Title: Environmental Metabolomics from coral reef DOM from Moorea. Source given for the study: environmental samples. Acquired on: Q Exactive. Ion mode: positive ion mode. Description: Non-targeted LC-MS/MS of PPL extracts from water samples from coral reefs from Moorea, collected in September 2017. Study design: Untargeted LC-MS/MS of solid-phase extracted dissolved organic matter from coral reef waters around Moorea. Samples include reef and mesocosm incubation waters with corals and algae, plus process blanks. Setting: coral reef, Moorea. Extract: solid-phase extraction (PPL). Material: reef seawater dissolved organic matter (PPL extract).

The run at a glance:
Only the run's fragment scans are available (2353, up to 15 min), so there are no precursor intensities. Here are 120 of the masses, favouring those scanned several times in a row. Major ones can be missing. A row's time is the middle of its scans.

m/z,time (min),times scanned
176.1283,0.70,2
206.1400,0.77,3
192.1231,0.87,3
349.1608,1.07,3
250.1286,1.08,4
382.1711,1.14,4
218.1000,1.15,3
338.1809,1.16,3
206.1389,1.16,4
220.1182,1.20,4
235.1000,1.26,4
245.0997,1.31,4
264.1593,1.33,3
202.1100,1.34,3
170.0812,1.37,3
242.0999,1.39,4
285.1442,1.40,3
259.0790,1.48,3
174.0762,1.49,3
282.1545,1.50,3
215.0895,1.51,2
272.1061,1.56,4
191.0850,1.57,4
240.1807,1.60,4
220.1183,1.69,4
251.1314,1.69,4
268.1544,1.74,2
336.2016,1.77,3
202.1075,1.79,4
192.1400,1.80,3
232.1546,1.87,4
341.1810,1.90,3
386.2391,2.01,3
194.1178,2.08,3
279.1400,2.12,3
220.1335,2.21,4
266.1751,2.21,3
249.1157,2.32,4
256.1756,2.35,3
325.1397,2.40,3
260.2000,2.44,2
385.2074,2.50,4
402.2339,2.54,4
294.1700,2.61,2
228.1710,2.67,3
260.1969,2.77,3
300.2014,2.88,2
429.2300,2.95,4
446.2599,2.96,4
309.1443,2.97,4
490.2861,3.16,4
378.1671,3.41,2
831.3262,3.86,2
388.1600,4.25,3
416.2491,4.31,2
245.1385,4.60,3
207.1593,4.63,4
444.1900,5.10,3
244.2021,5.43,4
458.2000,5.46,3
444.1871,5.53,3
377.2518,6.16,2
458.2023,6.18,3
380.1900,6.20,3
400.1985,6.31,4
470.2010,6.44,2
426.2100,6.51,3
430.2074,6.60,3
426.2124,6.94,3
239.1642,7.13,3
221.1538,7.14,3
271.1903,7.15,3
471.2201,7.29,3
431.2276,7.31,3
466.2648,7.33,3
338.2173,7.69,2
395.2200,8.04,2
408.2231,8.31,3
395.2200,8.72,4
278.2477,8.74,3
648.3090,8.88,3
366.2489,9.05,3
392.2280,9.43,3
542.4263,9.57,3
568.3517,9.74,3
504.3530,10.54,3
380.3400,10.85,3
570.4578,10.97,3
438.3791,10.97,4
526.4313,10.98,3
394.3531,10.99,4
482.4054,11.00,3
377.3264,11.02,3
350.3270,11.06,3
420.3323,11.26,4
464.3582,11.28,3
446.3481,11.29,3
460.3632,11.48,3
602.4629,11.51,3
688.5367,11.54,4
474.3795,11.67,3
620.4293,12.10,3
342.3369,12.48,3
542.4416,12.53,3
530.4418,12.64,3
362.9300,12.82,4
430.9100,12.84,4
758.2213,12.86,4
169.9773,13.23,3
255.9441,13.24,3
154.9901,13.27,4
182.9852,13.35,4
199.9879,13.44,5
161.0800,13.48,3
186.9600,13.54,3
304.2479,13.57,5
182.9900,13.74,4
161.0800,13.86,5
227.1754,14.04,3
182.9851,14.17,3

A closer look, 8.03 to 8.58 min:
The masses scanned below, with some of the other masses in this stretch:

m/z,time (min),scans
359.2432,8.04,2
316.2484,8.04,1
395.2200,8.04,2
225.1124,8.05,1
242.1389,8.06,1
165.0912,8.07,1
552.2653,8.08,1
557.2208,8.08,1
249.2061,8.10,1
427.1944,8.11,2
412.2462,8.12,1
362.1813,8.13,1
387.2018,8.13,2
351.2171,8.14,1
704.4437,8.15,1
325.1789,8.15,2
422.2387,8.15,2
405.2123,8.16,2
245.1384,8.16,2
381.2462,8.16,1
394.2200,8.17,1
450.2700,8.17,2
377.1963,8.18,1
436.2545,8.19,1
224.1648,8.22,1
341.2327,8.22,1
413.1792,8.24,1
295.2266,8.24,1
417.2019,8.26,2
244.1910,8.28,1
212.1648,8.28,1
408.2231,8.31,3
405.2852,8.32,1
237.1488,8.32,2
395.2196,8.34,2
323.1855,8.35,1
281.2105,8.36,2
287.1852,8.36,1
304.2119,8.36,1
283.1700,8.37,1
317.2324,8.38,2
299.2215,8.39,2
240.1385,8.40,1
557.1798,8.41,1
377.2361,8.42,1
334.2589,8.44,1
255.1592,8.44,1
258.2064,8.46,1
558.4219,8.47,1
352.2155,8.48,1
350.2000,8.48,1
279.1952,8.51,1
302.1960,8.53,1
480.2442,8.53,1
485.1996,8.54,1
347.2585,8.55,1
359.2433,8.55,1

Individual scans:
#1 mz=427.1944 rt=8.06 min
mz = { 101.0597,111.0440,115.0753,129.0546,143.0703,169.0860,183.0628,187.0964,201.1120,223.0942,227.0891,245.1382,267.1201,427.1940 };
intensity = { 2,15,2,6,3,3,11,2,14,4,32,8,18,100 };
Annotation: C19H32NaO9+; most likely C19H32O9 as [M+Na]+. No structure assigned.
Peak formulas, by exact mass: 101.0597 C5H9O2+; 111.0440 C6H7O2+; 115.0753 C6H11O2+; 129.0546 C6H9O3+; 143.0703 C7H11O3+; 169.0860 C9H13O3+; 183.0628 C7H12NaO4+; 187.0964 C9H15O4+; 201.1120 C10H17O4+; 223.0942 C10H16NaO4+; 227.0891 C9H16NaO5+; 245.1382 C12H21O5+; 267.1201 C12H20NaO5+; 427.1940 C19H32NaO9+ precursor

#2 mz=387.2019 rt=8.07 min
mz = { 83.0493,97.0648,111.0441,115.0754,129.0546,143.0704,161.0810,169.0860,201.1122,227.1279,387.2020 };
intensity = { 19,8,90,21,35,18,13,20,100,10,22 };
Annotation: Comes out with scan 1, and together they fit one molecule, C19H32O9, as [M+Na]+ there and [M+H-H2O]+ here. So this ion is probably C19H31O8+.
Peak formulas, by exact mass: 83.0493 C5H7O+; 97.0648 C6H9O+; 111.0441 C6H7O2+; 115.0754 C6H11O2+; 129.0546 C6H9O3+; 143.0704 C7H11O3+; 161.0810 C7H13O4+; 169.0860 C9H13O3+; 201.1122 C10H17O4+; 227.1279 C12H19O4+; 387.2020 C19H31O8+ precursor

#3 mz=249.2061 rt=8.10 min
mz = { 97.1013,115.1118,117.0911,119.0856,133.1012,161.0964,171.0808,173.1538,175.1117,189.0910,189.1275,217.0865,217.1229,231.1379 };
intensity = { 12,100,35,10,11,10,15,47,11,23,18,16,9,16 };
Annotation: C13H29O4+; most likely C13H28O4 as [M+H]+. No structure assigned. Class: Organooxygen compounds.
Peak formulas, by exact mass: 97.1013 C7H13+; 115.1118 C7H15O+; 117.0911 C6H13O2+; 119.0856 C9H11+; 133.1012 C10H13+; 173.1538 C10H21O2+ (loss of C3H8O2)

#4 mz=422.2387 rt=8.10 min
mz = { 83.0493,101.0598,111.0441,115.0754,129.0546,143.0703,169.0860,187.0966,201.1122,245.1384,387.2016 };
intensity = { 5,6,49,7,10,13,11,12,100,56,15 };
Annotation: Elutes with scan 1, and together they fit one molecule, C19H32O9, as [M+Na]+ there and [M+NH4]+ here. That would make the ion C19H36NO9+.
Peak formulas, by exact mass: 83.0493 C5H7O+; 101.0598 C5H9O2+; 111.0441 C6H7O2+; 115.0754 C6H11O2+; 129.0546 C6H9O3+; 143.0703 C7H11O3+; 169.0860 C9H13O3+; 187.0966 C9H15O4+; 201.1122 C10H17O4+; 245.1384 C12H21O5+; 387.2016 C19H31O8+ (loss of H2O + NH3)

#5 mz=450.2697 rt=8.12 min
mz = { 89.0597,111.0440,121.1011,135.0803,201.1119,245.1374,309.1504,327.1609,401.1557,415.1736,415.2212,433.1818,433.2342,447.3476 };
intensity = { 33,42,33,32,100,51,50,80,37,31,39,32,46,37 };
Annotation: Ion formula probably C21H40NO9+. A better scan would help confirm this.
Peak formulas, by exact mass: 89.0597 C4H9O2+; 111.0440 C6H7O2+; 121.1011 C9H13+; 135.0803 C9H11O+; 201.1119 C10H17O4+

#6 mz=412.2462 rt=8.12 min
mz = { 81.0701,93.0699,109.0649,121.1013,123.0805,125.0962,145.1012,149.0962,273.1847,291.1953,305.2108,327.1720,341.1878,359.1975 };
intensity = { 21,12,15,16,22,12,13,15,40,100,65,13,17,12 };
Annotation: Ion formula probably C19H39ClNO6+.
Peak formulas, by exact mass: 81.0701 C6H9+; 93.0699 C7H9+; 109.0649 C7H9O+; 121.1013 C9H13+; 123.0805 C8H11O+; 125.0962 C8H13O+; 145.1012 C11H13+; 149.0962 C10H13O+; 327.1720 C18H28ClO3+; 341.1878 C19H30ClO3+; 359.1975 C19H32ClO4+ (loss of 2 H2O + NH3)

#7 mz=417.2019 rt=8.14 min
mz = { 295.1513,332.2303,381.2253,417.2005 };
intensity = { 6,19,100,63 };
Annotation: C19H35ClNaO6+; most likely C19H35ClO6 as [M+Na]+. No structure assigned. This ion alone may not settle the call.
Peak formulas, by exact mass: 295.1513 C14H24NaO5+; 381.2253 C19H34NaO6+ (loss of HCl); 417.2005 C19H35ClNaO6+ precursor

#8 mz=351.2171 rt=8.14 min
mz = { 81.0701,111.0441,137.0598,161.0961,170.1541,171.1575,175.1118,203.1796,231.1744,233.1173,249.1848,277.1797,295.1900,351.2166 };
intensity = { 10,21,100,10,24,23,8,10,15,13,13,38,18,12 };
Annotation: Ion formula C20H31O5+; adduct and structure open.
Peak formulas, by exact mass: 81.0701 C6H9+; 111.0441 C6H7O2+; 137.0598 C8H9O2+; 161.0961 C11H13O+; 175.1118 C12H15O+; 203.1796 C15H23+; 231.1744 C16H23O+; 233.1173 C14H17O3+; 249.1848 C16H25O2+; 277.1797 C17H25O3+ (loss of C3H6O2); 295.1900 C17H27O4+ (loss of C3H4O); 351.2166 C20H31O5+ precursor

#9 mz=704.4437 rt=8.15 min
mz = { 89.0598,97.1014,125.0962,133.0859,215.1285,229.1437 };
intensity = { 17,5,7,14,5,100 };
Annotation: C32H66NO15+; most likely C32H62O15 as [M+NH4]+. No structure assigned. Class: Fatty Acyls.
Chance of each structure for C32H62O15 [M+NH4]+: COC(=O)CCCCCCCC(=O)OCCOCCOCCOCCOCCOCCOCCOCCOCCOCCOCCO (in silico): 16%; something else: 84%
Peak formulas, by exact mass: 89.0598 C4H9O2+; 97.1014 C7H13+; 125.0962 C8H13O+; 133.0859 C6H13O3+; 215.1285 C11H19O4+; 229.1437 C12H21O4+

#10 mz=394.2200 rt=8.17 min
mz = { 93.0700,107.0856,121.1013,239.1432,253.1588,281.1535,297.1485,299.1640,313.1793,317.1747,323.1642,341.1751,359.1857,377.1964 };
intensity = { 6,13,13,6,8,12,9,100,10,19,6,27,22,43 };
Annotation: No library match. Formula: undetermined. Low-mass fragments fit 121.1013 C9H13+, 107.0856 C8H11+, 93.0700 C7H9+.

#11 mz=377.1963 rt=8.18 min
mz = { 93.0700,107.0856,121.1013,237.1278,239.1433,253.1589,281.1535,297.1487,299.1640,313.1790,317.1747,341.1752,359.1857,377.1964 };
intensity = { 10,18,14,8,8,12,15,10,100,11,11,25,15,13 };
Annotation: Ion formula C21H29O6+; adduct and structure open.
Peak formulas, by exact mass: 93.0700 C7H9+; 107.0856 C8H11+; 121.1013 C9H13+; 239.1433 C17H19O+; 253.1589 C18H21O+; 281.1535 C19H21O2+; 297.1487 C19H21O3+; 299.1640 C19H23O3+ (loss of C2H6O3); 313.1790 C20H25O3+ (loss of CH2O2 + H2O); 317.1747 C19H25O4+ (loss of C2H4O2); 341.1752 C21H25O4+ (loss of 2 H2O); 359.1857 C21H27O5+ (loss of H2O); 377.1964 C21H29O6+ precursor

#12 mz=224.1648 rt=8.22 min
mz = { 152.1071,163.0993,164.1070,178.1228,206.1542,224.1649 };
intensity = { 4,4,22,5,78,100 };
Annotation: C13H22NO2+; most likely C13H21NO2 as [M+H]+. No structure assigned.
Peak formulas, by exact mass: 152.1071 C9H14NO+ (loss of C4H8O); 164.1070 C10H14NO+ (loss of C3H8O); 178.1228 C11H16NO+ (loss of C2H6O); 206.1542 C13H20NO+ (loss of H2O); 224.1649 C13H22NO2+ precursor

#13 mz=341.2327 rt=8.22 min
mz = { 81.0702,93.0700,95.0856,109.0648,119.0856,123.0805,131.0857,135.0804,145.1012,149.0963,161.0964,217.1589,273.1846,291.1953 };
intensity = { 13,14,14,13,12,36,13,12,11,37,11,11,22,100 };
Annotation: C19H33O5+; most likely C19H32O5 as [M+H]+. No structure assigned.
Peak formulas, by exact mass: 81.0702 C6H9+; 93.0700 C7H9+; 95.0856 C7H11+; 109.0648 C7H9O+; 119.0856 C9H11+; 123.0805 C8H11O+; 131.0857 C10H11+; 135.0804 C9H11O+; 145.1012 C11H13+; 149.0963 C10H13O+; 161.0964 C11H13O+; 273.1846 C18H25O2+; 291.1953 C18H27O3+

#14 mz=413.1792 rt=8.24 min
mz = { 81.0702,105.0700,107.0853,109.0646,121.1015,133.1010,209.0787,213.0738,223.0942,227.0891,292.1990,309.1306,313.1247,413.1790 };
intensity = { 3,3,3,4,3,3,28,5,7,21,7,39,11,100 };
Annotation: C18H30NaO9+; most likely C18H30O9 as [M+Na]+. No structure assigned.
Peak formulas, by exact mass: 81.0702 C6H9+; 105.0700 C8H9+; 107.0853 C8H11+; 109.0646 C7H9O+; 121.1015 C9H13+; 133.1010 C10H13+; 209.0787 C9H14NaO4+; 213.0738 C8H14NaO5+; 223.0942 C10H16NaO4+; 227.0891 C9H16NaO5+; 309.1306 C14H22NaO6+; 413.1790 C18H30NaO9+ precursor

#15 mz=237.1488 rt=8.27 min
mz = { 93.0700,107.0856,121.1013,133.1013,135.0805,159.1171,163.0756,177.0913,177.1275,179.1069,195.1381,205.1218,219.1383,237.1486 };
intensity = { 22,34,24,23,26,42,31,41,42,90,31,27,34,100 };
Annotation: C14H21O3+; most likely C14H20O3 as [M+H]+. No structure assigned.
Chance of each structure for C14H20O3 [M+H]+: CC(=O)C=C(C)C12OOC(C=C1C)CC2(C)C: 25%; CC(=O)C=C(C)C12OC1(C)C1OC1CC2(C)C: 6%; something else: 69%
Peak formulas, by exact mass: 93.0700 C7H9+; 107.0856 C8H11+; 121.1013 C9H13+; 133.1013 C10H13+; 135.0805 C9H11O+; 159.1171 C12H15+ (loss of C2H6O3); 163.0756 C10H11O2+ (loss of C4H10O); 177.0913 C11H13O2+ (loss of C3H8O); 177.1275 C12H17O+ (loss of C2H4O2); 179.1069 C11H15O2+ (loss of C3H6O); 195.1381 C12H19O2+ (loss of C2H2O); 205.1218 C13H17O2+ (loss of CH4O); 219.1383 C14H19O2+ (loss of H2O); 237.1486 C14H21O3+ precursor

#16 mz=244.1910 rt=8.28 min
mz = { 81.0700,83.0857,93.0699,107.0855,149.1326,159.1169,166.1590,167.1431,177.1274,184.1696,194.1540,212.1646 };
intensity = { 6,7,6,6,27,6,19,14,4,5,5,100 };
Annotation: C13H26NO3+; most likely C13H25NO3 as [M+H]+. No structure assigned. Class: Fatty Acyls.
Peak formulas, by exact mass: 81.0700 C6H9+; 83.0857 C6H11+; 93.0699 C7H9+; 107.0855 C8H11+; 149.1326 C11H17+; 159.1169 C12H15+; 166.1590 C11H20N+ (loss of C2H6O3); 167.1431 C11H19O+ (loss of C2H7NO2); 177.1274 C12H17O+; 184.1696 C11H22NO+ (loss of C2H4O2); 194.1540 C12H20NO+; 212.1646 C12H22NO2+ (loss of CH4O)

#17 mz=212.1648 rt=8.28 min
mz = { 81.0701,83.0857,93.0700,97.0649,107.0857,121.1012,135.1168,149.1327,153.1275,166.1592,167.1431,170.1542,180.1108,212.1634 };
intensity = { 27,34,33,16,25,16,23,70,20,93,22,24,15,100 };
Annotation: Ion formula C12H22NO2+; adduct and structure open.
Peak formulas, by exact mass: 81.0701 C6H9+; 83.0857 C6H11+; 93.0700 C7H9+; 97.0649 C6H9O+; 107.0857 C8H11+; 121.1012 C9H13+ (loss of C3H9NO2); 135.1168 C10H15+ (loss of C2H7NO2); 149.1327 C11H17+ (loss of CH5NO2); 153.1275 C10H17O+ (loss of C2H5NO); 166.1592 C11H20N+ (loss of CH2O2); 167.1431 C11H19O+ (loss of CH3NO); 170.1542 C10H20NO+ (loss of C2H2O); 212.1634 C12H22NO2+ precursor

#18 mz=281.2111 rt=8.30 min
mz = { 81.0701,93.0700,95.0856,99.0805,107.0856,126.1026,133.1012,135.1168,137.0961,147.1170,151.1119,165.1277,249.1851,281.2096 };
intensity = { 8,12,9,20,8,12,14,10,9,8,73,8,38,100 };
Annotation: Ion formula C17H29O3+; adduct and structure open.
Peak formulas, by exact mass: 81.0701 C6H9+; 93.0700 C7H9+; 95.0856 C7H11+; 99.0805 C6H11O+; 107.0856 C8H11+; 133.1012 C10H13+; 135.1168 C10H15+; 137.0961 C9H13O+; 147.1170 C11H15+; 151.1119 C10H15O+; 165.1277 C11H17O+; 249.1851 C16H25O2+ (loss of CH4O); 281.2096 C17H29O3+ precursor

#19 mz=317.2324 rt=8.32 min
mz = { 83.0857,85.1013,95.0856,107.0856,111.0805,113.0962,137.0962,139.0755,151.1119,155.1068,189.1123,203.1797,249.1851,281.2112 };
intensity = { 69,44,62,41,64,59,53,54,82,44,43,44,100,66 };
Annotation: C17H33O5+; most likely C17H32O5 as [M+H]+. No structure assigned.
Peak formulas, by exact mass: 83.0857 C6H11+; 85.1013 C6H13+; 95.0856 C7H11+; 107.0856 C8H11+; 111.0805 C7H11O+; 113.0962 C7H13O+; 137.0962 C9H13O+; 139.0755 C8H11O2+; 151.1119 C10H15O+; 155.1068 C9H15O2+; 189.1123 C9H17O4+; 203.1797 C15H23+; 249.1851 C16H25O2+; 281.2112 C17H29O3+ (loss of 2 H2O)

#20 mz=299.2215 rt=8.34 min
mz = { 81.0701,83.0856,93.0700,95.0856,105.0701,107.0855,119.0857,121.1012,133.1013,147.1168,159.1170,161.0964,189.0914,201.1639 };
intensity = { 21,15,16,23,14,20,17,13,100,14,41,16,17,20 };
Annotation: Elutes with scan 19, and together they fit one molecule, C17H32O5, as [M+H]+ there and [M+H-H2O]+ here. That would make the ion C17H31O4+.
Peak formulas, by exact mass: 81.0701 C6H9+; 83.0856 C6H11+; 93.0700 C7H9+; 95.0856 C7H11+; 105.0701 C8H9+; 107.0855 C8H11+; 119.0857 C9H11+; 121.1012 C9H13+; 133.1013 C10H13+; 147.1168 C11H15+; 159.1170 C12H15+; 161.0964 C11H13O+; 201.1639 C15H21+

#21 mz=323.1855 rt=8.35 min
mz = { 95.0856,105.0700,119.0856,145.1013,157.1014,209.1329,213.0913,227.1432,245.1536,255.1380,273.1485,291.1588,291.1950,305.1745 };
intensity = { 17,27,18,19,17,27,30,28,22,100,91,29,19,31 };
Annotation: Ion formula C18H27O5+; adduct and structure open.
Peak formulas, by exact mass: 95.0856 C7H11+; 105.0700 C8H9+; 119.0856 C9H11+; 145.1013 C11H13+; 157.1014 C12H13+; 209.1329 C16H17+; 227.1432 C16H19O+; 245.1536 C16H21O2+ (loss of C2H6O3); 255.1380 C17H19O2+; 273.1485 C17H21O3+; 291.1588 C17H23O4+ (loss of CH4O); 305.1745 C18H25O4+ (loss of H2O)

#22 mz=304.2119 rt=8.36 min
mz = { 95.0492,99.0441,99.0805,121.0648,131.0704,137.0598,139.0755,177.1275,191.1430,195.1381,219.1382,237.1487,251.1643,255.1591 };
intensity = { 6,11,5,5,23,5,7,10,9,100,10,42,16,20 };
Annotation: C15H30NO5+; most likely C15H26O5 as [M+NH4]+. No structure assigned.
Peak formulas, by exact mass: 95.0492 C6H7O+; 99.0441 C5H7O2+; 99.0805 C6H11O+; 121.0648 C8H9O+; 131.0704 C6H11O3+; 137.0598 C8H9O2+; 139.0755 C8H11O2+; 177.1275 C12H17O+; 191.1430 C13H19O+; 195.1381 C12H19O2+; 219.1382 C14H19O2+; 237.1487 C14H21O3+; 251.1643 C15H23O3+ (loss of 2 H2O + NH3); 255.1591 C14H23O4+

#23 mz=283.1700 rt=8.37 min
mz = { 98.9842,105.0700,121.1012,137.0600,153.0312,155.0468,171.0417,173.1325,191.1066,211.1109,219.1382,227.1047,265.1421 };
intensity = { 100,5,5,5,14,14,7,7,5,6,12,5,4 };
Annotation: Ion formula probably C19H23O2+. May be an in-source fragment. Some main peaks are unassigned, so the spectrum may be mixed.

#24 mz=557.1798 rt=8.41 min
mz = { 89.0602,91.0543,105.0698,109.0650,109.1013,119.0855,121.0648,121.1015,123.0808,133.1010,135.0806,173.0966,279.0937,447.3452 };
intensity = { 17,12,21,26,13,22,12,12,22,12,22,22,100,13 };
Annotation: Ion formula probably C36H31O2P2+. A better scan would help confirm this.

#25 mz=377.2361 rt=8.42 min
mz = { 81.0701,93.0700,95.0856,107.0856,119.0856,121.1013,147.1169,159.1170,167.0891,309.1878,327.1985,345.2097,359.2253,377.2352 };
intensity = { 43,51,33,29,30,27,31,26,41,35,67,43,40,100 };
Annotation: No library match. Candidate ion formulas, none certain: C19H37O5S+, score 0.34. Neutral losses: H2O to 359.2253, CH4O to 345.2097. Low-mass fragments fit 159.1170 C12H15+, 147.1169 C11H15+, 121.1013 C9H13+, 119.0856 C9H11+, 107.0856 C8H11+, 95.0856 C7H11+, 93.0700 C7H9+, 81.0701 C6H9+.

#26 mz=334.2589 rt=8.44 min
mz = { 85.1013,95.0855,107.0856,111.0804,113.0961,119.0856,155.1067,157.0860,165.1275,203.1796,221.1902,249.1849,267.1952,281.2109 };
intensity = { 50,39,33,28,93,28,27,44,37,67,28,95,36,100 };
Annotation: Appears at about the same time as scan 19, and together they fit one molecule, C17H32O5, as [M+H]+ there and [M+NH4]+ here. So this ion is probably C17H36NO5+.
Peak formulas, by exact mass: 85.1013 C6H13+; 95.0855 C7H11+; 107.0856 C8H11+; 111.0804 C7H11O+; 113.0961 C7H13O+; 119.0856 C9H11+; 155.1067 C9H15O2+; 157.0860 C8H13O3+; 165.1275 C11H17O+; 203.1796 C15H23+; 221.1902 C15H25O+; 249.1849 C16H25O2+; 267.1952 C16H27O3+; 281.2109 C17H29O3+ (loss of 2 H2O + NH3)

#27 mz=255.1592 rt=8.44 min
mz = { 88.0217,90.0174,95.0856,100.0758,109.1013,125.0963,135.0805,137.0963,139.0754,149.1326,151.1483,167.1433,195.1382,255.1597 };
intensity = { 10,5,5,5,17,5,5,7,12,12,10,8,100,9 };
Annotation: Ion formula C14H23O4+; adduct and structure open.
Peak formulas, by exact mass: 95.0856 C7H11+; 109.1013 C8H13+; 125.0963 C8H13O+; 135.0805 C9H11O+; 137.0963 C9H13O+; 139.0754 C8H11O2+; 149.1326 C11H17+; 151.1483 C11H19+; 167.1433 C11H19O+ (loss of C3H4O3); 195.1382 C12H19O2+ (loss of C2H4O2); 255.1597 C14H23O4+ precursor

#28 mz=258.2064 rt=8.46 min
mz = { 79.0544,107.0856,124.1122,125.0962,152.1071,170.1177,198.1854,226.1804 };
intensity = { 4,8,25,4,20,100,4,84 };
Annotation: C14H28NO3+; most likely C14H27NO3 as [M+H]+. No structure assigned. Class: Fatty Acyls.
Chance of each structure for C14H27NO3 [M+H]+: 9-oxo-9-(pentylamino)nonanoic acid, CCCCCNC(=O)CCCCCCCC(=O)O: 11%; CCC(C)CNC(=O)CCCCCCCC(=O)O (in silico): 7%; something else: 82%
Peak formulas, by exact mass: 79.0544 C6H7+; 107.0856 C8H11+; 124.1122 C8H14N+; 125.0962 C8H13O+; 170.1177 C9H16NO2+ (loss of C5H12O); 198.1854 C12H24NO+ (loss of C2H4O2); 226.1804 C13H24NO2+ (loss of CH4O)

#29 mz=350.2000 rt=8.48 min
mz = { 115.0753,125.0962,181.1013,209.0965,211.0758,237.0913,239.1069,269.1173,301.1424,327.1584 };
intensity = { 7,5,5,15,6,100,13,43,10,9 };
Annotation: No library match. Formula: undetermined. Low-mass fragments fit 125.0962 C8H13O+, 115.0753 C6H11O2+.

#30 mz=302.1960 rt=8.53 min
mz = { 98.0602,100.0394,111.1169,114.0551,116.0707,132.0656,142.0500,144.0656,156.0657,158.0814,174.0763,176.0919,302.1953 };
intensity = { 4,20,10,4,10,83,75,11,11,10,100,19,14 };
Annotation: Ion formula C15H28NO5+; adduct and structure open.
Peak formulas, by exact mass: 98.0602 C5H8NO+; 100.0394 C4H6NO2+; 111.1169 C8H15+; 114.0551 C5H8NO2+; 116.0707 C5H10NO2+; 132.0656 C5H10NO3+; 142.0500 C6H8NO3+; 144.0656 C6H10NO3+; 156.0657 C7H10NO3+; 158.0814 C7H12NO3+; 174.0763 C7H12NO4+; 176.0919 C7H14NO4+; 302.1953 C15H28NO5+ precursor

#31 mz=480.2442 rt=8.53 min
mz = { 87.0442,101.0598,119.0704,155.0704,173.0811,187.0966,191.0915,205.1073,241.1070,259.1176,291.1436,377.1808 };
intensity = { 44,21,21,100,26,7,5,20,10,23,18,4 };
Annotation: C21H38NO11+; most likely C21H34O11 as [M+NH4]+. No structure assigned. Class: Carboxylic acids and derivatives.
Chance of each structure for C21H34O11 [M+NH4]+: COC(=O)CC(C)OC(=O)CC(C)OC(=O)CC(C)OC(=O)CC(C)OC(=O)CC(C)O (in silico): 18%; something else: 82%
Peak formulas, by exact mass: 87.0442 C4H7O2+; 101.0598 C5H9O2+; 119.0704 C5H11O3+; 155.0704 C8H11O3+; 173.0811 C8H13O4+; 187.0966 C9H15O4+; 191.0915 C8H15O5+; 205.1073 C9H17O5+; 241.1070 C12H17O5+; 259.1176 C12H19O6+; 291.1436 C13H23O7+; 377.1808 C17H29O9+

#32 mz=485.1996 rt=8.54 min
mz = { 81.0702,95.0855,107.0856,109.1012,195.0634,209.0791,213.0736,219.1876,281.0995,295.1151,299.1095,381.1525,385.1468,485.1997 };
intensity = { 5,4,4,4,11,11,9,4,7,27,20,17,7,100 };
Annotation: Comes out with scan 31, and the two masses fit one molecule, C21H34O11, as [M+NH4]+ there and [M+Na]+ here. So this ion is probably C21H34NaO11+.
Chance of each structure for C21H34O11 [M+Na]+: COC(=O)CC(C)OC(=O)CC(C)OC(=O)CC(C)OC(=O)CC(C)OC(=O)CC(C)O (in silico): 23%; something else: 77%
Peak formulas, by exact mass: 81.0702 C6H9+; 95.0855 C7H11+; 107.0856 C8H11+; 109.1012 C8H13+; 195.0634 C8H12NaO4+; 209.0791 C9H14NaO4+; 213.0736 C8H14NaO5+; 281.0995 C12H18NaO6+; 295.1151 C13H20NaO6+; 299.1095 C12H20NaO7+; 381.1525 C17H26NaO8+; 385.1468 C16H26NaO9+; 485.1997 C21H34NaO11+ precursor

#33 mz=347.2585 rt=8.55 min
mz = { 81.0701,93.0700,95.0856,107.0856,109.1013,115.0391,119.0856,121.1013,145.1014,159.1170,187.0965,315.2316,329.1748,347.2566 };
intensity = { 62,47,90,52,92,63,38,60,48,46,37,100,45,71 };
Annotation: Ion formula probably C22H35O3+. This ion alone may not settle the call.
Peak formulas, by exact mass: 81.0701 C6H9+; 93.0700 C7H9+; 95.0856 C7H11+; 107.0856 C8H11+; 109.1013 C8H13+; 115.0391 C5H7O3+; 119.0856 C9H11+; 121.1013 C9H13+; 145.1014 C11H13+; 159.1170 C12H15+; 315.2316 C21H31O2+ (loss of CH4O); 347.2566 C22H35O3+ precursor

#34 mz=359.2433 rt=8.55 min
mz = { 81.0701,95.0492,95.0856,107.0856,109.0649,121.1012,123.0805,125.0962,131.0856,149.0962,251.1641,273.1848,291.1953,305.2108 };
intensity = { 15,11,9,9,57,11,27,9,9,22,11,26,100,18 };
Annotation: C19H35O6+; most likely C19H34O6 as [M+H]+. No structure assigned. Class: Fatty Acyls.
Peak formulas, by exact mass: 81.0701 C6H9+; 95.0492 C6H7O+; 95.0856 C7H11+; 107.0856 C8H11+; 109.0649 C7H9O+; 121.1012 C9H13+; 123.0805 C8H11O+; 125.0962 C8H13O+; 131.0856 C10H11+; 149.0962 C10H13O+; 273.1848 C18H25O2+; 291.1953 C18H27O3+; 305.2108 C19H29O3+ (loss of 3 H2O)

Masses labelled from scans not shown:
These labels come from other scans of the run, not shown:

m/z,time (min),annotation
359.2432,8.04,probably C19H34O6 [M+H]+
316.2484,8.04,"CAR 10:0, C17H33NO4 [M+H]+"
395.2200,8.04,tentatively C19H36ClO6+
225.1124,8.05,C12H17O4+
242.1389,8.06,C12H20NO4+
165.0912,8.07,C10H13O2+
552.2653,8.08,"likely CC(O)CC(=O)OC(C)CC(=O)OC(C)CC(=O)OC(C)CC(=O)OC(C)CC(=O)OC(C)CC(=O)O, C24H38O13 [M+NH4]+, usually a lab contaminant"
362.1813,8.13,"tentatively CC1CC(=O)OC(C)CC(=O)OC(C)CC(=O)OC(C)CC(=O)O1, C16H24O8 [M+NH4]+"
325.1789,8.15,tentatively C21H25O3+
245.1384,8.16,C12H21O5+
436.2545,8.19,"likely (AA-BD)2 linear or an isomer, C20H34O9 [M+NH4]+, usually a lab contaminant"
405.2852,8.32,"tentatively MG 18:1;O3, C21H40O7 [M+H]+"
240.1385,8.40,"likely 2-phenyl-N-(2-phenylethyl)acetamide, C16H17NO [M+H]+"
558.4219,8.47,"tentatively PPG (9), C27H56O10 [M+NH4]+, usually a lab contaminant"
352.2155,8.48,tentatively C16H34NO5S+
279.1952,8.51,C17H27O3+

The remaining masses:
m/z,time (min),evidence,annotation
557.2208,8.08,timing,"probably [M+Na]+ of the molecule that gives 552.2653 (C24H38O13), usually a lab contaminant"
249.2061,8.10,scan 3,probably C13H28O4 [M+H]+
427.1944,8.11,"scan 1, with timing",probably [M+Na]+ of the molecule that gives 422.2387 (C19H32O9)
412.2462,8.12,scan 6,tentatively C19H39ClNO6+
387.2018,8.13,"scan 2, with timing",probably [M+H-H2O]+ of the molecule that gives 422.2387 (C19H32O9)
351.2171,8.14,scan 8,C20H31O5+
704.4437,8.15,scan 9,probably C32H62O15 [M+NH4]+
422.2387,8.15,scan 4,probably C19H32O9 [M+NH4]+
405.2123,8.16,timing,probably [M+H]+ of the molecule that gives 422.2387 (C19H32O9)
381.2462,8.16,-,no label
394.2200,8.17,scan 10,no label
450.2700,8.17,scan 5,tentatively C21H40NO9+
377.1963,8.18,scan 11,C21H29O6+
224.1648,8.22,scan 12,probably C13H21NO2 [M+H]+
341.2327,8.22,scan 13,probably C19H32O5 [M+H]+
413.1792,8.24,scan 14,probably C18H30O9 [M+Na]+
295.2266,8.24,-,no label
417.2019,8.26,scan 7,probably C19H35ClO6 [M+Na]+
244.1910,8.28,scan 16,probably C13H25NO3 [M+H]+
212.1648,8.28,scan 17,C12H22NO2+
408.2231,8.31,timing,probably [M+NH4]+ of the molecule that gives 413.1792 (C18H30O9)
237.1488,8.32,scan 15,probably C14H20O3 [M+H]+
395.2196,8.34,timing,probably [M+H]+ of the molecule that gives 417.2019 (C19H35ClO6)
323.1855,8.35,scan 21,C18H27O5+
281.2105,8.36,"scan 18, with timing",probably [M+H-2H2O]+ of the molecule that gives 317.2324 (C17H32O5)
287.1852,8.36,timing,probably [M+H]+ of the molecule that gives 304.2119 (C15H26O5)
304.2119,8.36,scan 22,probably C15H26O5 [M+NH4]+
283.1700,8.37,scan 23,tentatively C19H23O2+ (the spectrum may be mixed)
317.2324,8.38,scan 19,probably C17H32O5 [M+H]+
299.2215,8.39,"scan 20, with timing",probably [M+H-H2O]+ of the molecule that gives 317.2324 (C17H32O5)
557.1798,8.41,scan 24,tentatively C36H31O2P2+
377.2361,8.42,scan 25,no label
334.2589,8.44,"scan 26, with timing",probably [M+NH4]+ of the molecule that gives 317.2324 (C17H32O5)
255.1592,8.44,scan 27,C14H23O4+
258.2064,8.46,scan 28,probably C14H27NO3 [M+H]+
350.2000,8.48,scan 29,no label
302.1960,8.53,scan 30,C15H28NO5+
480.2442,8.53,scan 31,probably C21H34O11 [M+NH4]+
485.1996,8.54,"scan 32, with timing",probably [M+Na]+ of the molecule that gives 480.2442 (C21H34O11)
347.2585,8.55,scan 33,tentatively C22H35O3+
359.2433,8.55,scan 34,probably C19H34O6 [M+H]+

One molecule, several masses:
- At 8.08 min, 2 masses probably come from one molecule, likely CC(O)CC(=O)OC(C)CC(=O)OC(C)CC(=O)OC(C)CC(=O)OC(C)CC(=O)OC(C)CC(=O)O (C24H38O13), usually a lab contaminant: 552.2653 [M+NH4]+ and 557.2208 [M+Na]+.
- At 8.15 min, 4 masses probably come from one molecule, C19H32O9: 422.2387 [M+NH4]+, 405.2123 [M+H]+, 427.1944 [M+Na]+ and 387.2018 [M+H-H2O]+.
- At 8.24 min, 2 masses probably come from one molecule, C18H30O9: 413.1792 [M+Na]+ and 408.2231 [M+NH4]+.
- At 8.26 min, 2 masses probably come from one molecule, C19H35ClO6: 417.2019 [M+Na]+ and 395.2196 [M+H]+.
- At 8.36 min, 2 masses probably come from one molecule, C15H26O5: 304.2119 [M+NH4]+ and 287.1852 [M+H]+.
- At 8.38 min, 4 masses probably come from one molecule, C17H32O5: 317.2324 [M+H]+, 334.2589 [M+NH4]+, 299.2215 [M+H-H2O]+ and 281.2105 [M+H-2H2O]+.
- At 8.53 min, 2 masses probably come from one molecule, C21H34O11: 480.2442 [M+NH4]+ and 485.1996 [M+Na]+.